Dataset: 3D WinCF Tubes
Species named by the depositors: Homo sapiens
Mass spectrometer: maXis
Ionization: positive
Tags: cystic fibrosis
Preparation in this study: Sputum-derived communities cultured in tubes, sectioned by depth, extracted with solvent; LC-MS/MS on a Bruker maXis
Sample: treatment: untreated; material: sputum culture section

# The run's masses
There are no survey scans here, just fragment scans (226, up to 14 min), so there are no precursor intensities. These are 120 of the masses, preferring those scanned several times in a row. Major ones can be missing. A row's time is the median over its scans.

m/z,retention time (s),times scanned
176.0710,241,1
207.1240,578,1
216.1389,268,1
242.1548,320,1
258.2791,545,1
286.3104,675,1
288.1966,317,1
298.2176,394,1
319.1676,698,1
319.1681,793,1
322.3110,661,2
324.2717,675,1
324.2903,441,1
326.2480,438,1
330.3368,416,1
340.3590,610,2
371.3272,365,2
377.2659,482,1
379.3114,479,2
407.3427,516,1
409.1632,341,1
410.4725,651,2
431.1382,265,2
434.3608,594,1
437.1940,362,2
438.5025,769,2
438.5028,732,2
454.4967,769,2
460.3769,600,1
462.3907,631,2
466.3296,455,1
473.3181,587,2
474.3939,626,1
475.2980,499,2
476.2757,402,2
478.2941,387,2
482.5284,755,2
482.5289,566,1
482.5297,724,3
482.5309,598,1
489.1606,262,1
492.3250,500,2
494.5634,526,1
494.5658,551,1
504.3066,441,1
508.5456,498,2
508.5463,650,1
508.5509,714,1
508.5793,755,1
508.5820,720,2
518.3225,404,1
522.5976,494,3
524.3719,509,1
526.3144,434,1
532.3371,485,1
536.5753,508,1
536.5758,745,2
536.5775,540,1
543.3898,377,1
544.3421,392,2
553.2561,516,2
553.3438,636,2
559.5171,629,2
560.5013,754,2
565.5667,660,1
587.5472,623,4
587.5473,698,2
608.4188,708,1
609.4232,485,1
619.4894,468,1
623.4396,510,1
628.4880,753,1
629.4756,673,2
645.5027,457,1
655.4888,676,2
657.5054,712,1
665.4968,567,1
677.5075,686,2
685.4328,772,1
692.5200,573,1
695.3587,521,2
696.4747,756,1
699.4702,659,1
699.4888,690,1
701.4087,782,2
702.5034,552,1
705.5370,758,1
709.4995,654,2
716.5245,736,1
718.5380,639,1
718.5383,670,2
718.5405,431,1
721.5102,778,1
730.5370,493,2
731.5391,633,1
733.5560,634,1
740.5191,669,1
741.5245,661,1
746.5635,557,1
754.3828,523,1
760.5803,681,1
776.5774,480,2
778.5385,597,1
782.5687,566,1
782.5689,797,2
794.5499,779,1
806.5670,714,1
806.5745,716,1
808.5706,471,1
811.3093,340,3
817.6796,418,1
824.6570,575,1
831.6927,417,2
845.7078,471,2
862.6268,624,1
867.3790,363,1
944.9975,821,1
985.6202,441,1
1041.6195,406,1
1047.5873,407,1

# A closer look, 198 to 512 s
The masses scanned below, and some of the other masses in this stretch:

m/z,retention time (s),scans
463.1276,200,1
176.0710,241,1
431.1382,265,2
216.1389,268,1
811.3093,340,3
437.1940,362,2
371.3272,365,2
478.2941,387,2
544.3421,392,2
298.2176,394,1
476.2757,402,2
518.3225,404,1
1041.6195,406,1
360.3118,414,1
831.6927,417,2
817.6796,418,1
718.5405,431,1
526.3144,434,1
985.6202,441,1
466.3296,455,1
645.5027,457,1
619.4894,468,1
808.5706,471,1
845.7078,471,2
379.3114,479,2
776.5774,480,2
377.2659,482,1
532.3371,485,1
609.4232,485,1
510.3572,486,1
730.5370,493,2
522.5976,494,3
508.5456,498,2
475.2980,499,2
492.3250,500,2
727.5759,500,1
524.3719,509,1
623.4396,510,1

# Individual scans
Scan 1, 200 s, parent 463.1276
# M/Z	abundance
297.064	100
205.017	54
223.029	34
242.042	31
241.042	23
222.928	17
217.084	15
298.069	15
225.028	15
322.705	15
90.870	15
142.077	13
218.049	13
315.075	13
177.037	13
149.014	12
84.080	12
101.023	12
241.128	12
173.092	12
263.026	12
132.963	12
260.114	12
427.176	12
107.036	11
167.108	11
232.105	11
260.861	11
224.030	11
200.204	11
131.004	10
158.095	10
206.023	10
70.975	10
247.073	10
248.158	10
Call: Small ions: 101.023 C4H5O3+, 84.080 C5H10N+. Formula candidates: C20H23N4O7S+, score 0.13.

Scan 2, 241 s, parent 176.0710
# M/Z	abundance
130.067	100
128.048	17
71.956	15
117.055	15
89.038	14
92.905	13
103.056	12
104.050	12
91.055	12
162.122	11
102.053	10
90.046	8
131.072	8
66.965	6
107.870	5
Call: Small ions: 104.050 C7H6N+.

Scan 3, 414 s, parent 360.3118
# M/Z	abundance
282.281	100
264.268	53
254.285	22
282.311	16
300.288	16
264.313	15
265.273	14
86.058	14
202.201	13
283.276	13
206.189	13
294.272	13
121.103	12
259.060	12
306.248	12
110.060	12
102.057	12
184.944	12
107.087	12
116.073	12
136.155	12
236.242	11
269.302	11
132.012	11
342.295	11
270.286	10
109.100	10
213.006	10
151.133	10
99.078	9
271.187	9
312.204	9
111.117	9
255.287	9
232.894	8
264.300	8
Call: Tentative composition C20H42NO4+.

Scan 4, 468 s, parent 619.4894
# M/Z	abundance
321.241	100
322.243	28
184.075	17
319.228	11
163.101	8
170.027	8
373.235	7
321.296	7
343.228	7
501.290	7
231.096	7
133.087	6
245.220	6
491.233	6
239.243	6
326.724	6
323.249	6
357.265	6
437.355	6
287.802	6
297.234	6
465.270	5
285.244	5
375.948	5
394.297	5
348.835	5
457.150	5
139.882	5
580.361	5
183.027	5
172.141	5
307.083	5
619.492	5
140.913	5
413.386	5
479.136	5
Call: Tentative composition C36H68NaO6+. A better scan would help confirm this.
Peaks: 619.492: precursor | 437.355: C25H50NaO4+ | 357.265: C20H37O5+ | 319.228: C20H31O3+

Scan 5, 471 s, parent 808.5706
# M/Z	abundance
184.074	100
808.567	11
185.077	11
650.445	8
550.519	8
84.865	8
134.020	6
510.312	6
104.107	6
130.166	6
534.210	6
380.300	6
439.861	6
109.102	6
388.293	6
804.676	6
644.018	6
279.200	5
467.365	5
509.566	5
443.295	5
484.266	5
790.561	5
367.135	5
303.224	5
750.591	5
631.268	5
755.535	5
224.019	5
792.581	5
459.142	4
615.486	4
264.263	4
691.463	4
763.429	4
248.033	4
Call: Ion C42H83NO11P+, likely [M+H]+ of C42H82NO11P; structure open. Class: Glycerophospholipids.
Peaks: 808.567: precursor | 790.561: C42H81NO10P+ | 755.535: C39H80O11P+ | 691.463: C40H68O7P+ | 550.519: C35H68NO3+ | 509.566: C35H73O+ | 484.266: C21H43NO9P+ | 467.365: C28H52O3P+ | 380.300: C19H42NO6+ | 224.019: C9H6NO6+ | 104.107: C5H14NO+
Possible structures (probability): CCCCCCCCCCCCCCCC(=O)OCC(COP(=O)([O-])OCC[N+](C)(C)C)OC(=O)CCCCCCCC1OOC(CCCCCCCC)O1 as [M+H]+ (0.38) | CCCCCCCCCCCCCCCC(=O)OCC(COP(=O)(O)OCC[N+](C)(C)C)OC(=O)CCCCCCCC1OOOC1CCCCCCCC as [M]+ (0.07) | not listed (0.55)

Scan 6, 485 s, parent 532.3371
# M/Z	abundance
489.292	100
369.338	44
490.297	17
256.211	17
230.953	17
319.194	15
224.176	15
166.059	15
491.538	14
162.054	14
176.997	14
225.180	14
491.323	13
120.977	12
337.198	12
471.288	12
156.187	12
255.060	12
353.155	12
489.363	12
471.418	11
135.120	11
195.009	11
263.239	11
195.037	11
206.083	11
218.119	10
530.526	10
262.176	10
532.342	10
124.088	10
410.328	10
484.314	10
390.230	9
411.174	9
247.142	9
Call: Tentative composition C25H52NNaO7P+. Class: Glycerophospholipids.
Peaks: 489.292: C23H47NaO7P+ | 484.314: C24H48NNaO5P+ | 369.338: C23H45O3+ | 247.142: C10H25NaO3P+ | 225.180: C12H26NaO2+ | 195.037: C4H13NaO5P+ | 162.054: C9H8NO2+

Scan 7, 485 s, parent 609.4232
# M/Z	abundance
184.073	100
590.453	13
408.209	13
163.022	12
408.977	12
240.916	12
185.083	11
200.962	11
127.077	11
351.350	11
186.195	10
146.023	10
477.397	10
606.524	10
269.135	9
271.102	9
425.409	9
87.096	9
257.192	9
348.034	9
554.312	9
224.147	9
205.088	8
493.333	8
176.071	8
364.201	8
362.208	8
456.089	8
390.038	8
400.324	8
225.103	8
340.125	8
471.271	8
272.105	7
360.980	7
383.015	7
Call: Tentatively the lipid PC 22:1 (C30H58NO8P, [M+NH4]+).
Peaks: 425.409: C26H53N2O2+ | 362.208: C17H33NO5P+ | 271.102: C8H20N2O6P+ | 224.147: C9H22NO5+ | 176.071: C10H10NO2+

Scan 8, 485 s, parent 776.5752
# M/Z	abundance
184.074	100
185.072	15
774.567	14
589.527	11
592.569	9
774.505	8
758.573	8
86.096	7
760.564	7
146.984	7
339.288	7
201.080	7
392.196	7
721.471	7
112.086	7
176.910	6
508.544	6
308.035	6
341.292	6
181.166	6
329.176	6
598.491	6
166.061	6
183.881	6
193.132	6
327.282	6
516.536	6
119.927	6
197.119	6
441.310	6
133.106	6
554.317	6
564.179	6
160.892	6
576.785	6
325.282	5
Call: Tentative composition C42H83NO9P+. A better scan would help confirm this.
Peaks: 758.573: C42H81NO8P+ | 598.491: C35H69NO4P+ | 589.527: C35H74O4P+ | 508.544: C34H70NO+ | 441.310: C25H46O4P+ | 392.196: C21H31NO4P+ | 339.288: C21H39O3+ | 166.061: C5H13NO3P+ | 146.984: C4H4O4P+ | 86.096: C5H12N+

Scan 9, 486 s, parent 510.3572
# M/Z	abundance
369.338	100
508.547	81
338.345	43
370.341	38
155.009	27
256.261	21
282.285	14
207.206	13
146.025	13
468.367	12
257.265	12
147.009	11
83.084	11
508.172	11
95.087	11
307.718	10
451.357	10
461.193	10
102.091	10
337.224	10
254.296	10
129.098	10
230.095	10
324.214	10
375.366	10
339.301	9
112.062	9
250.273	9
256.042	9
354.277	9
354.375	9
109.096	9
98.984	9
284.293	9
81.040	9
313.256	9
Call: [M+H]+ of LPE 20:0, C25H52NO7P (rule-based lipid annotation). The spectrum gives chain length, not branching or attachment site.
Peaks: 451.357: C24H52O5P+ | 369.338: C23H45O3+ | 354.375: C23H48NO+ | 354.277: C17H41NO4P+ | 284.293: C18H38NO+ | 256.261: C16H34NO+ | 155.009: C3H8O5P+ | 102.091: C5H12NO+ | 98.984: H4O4P+ | 83.084: C6H11+

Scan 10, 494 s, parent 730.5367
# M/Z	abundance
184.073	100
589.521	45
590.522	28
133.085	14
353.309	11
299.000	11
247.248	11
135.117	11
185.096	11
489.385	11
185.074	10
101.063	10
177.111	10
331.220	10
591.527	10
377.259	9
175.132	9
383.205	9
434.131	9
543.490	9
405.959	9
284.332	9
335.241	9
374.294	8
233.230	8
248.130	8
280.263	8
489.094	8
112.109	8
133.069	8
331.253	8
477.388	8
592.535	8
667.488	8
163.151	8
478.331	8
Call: Tentative composition C40H77NO8P+. Class: Glycerophospholipids.
Peaks: 590.522: C34H73NO4P+ | 589.521: C38H69O4+ | 543.490: C33H68O3P+ | 478.331: C24H49NO6P+ | 284.332: C19H42N+ | 280.263: C18H34NO+ | 185.096: C13H13O+ | 175.132: C9H19O3+ | 135.117: C10H15+

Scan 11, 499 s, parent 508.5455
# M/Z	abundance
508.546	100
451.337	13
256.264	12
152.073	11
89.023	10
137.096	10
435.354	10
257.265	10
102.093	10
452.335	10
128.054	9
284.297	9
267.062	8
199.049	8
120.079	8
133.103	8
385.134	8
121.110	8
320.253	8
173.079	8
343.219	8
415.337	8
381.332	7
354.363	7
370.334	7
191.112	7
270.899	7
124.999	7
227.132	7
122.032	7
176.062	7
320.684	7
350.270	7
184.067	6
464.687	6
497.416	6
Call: Tentative composition C34H70NO+. A better scan would help confirm this.

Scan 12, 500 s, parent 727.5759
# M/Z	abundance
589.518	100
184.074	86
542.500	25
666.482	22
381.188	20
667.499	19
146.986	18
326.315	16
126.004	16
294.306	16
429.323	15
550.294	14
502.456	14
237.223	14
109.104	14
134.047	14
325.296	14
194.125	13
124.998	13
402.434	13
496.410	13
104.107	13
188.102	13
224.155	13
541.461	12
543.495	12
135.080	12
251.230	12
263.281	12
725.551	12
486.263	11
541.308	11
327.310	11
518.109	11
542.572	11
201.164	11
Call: Tentative composition C41H80N2O6P+.

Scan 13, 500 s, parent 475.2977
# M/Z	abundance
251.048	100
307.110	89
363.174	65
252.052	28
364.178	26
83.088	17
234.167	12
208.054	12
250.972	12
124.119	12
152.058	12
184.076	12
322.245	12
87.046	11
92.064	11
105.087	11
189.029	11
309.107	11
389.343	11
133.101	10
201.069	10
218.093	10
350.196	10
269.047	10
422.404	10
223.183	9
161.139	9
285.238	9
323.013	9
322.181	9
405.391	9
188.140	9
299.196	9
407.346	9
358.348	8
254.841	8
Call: Ion C28H44O4P+, likely [M+H]+ of C28H43O4P; structure open.

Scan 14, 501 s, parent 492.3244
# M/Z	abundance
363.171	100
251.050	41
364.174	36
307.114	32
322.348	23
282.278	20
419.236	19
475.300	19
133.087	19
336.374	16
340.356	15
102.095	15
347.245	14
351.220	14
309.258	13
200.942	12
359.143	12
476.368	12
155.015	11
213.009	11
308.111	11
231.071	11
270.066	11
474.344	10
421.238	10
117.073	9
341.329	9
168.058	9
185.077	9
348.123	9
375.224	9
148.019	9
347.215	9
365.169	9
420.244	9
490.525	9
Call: Comes out with scan 13, and together they fit one molecule, C28H43O4P, as [M+H]+ there and [M+NH4]+ here. Without that clue: Tentative composition C30H42N3O3+. A better scan would help confirm this.
Peaks: 363.171: C22H23N2O3+ | 309.258: C23H33+ | 282.278: C18H36NO+

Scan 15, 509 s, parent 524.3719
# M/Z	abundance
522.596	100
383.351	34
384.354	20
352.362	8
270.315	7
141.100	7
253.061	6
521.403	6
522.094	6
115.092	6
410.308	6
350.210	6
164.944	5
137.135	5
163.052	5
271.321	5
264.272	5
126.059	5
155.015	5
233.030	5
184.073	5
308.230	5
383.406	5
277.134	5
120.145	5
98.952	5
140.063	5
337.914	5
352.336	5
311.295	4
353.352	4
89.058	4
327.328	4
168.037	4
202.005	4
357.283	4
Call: Tentative composition C26H55NO7P+.

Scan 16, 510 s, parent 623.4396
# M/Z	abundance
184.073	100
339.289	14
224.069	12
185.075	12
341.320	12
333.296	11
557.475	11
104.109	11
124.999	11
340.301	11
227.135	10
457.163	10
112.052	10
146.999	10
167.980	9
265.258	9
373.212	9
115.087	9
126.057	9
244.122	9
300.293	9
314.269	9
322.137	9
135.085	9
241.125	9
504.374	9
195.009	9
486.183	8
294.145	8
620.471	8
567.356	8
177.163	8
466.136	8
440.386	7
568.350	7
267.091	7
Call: Tentatively the lipid PC 23:1 (C31H60NO8P, [M+NH4]+).
Peaks: 440.386: C30H50NO+ | 373.212: C14H34N2O7P+ | 341.320: C25H41+ | 340.301: C24H38N+ | 333.296: C19H41O4+ | 314.269: C18H36NO3+ | 177.163: C13H21+ | 124.999: C2H6O4P+ | 115.087: C5H11N2O+

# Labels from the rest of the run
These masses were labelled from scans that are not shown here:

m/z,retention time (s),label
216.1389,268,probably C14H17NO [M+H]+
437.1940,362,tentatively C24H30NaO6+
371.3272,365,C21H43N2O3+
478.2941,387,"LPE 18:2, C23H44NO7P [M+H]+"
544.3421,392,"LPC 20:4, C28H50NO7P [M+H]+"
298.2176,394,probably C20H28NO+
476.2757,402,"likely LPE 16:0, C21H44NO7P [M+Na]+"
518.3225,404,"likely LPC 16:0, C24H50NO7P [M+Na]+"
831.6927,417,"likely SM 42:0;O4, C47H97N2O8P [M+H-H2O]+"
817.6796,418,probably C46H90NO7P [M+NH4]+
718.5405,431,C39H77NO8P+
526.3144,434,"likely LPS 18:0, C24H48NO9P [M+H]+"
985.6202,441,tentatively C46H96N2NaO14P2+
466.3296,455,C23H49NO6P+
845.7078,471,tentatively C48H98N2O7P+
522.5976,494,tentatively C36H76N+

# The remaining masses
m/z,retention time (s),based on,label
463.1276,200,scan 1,unknown
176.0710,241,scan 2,unknown
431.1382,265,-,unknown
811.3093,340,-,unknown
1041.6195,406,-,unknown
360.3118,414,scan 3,tentatively C20H42NO4+
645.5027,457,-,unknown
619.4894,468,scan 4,tentatively C36H68NaO6+
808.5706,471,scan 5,probably C42H82NO11P [M+H]+
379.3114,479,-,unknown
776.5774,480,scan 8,tentatively C42H83NO9P+
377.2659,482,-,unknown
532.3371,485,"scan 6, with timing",probably [M+Na]+ of the molecule that gives 510.3572 (LPE 20:0)
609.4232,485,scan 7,"tentatively PC 22:1, C30H58NO8P [M+NH4]+"
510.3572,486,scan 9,"LPE 20:0, C25H52NO7P [M+H]+"
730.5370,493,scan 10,tentatively C40H77NO8P+
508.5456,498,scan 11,tentatively C34H70NO+
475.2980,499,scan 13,probably C28H43O4P [M+H]+
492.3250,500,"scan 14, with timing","tentatively C30H42N3O3+, though it may just be [M+NH4]+ of the molecule that gives 475.2980 (C28H43O4P)"
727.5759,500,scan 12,tentatively C41H80N2O6P+
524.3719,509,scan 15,tentatively C26H55NO7P+
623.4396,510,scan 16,"tentatively PC 23:1, C31H60NO8P [M+NH4]+"

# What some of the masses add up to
- At 486 s, 2 masses probably come from one molecule, LPE 20:0 (C25H52NO7P): 510.3572 [M+H]+ and 532.3371 [M+Na]+.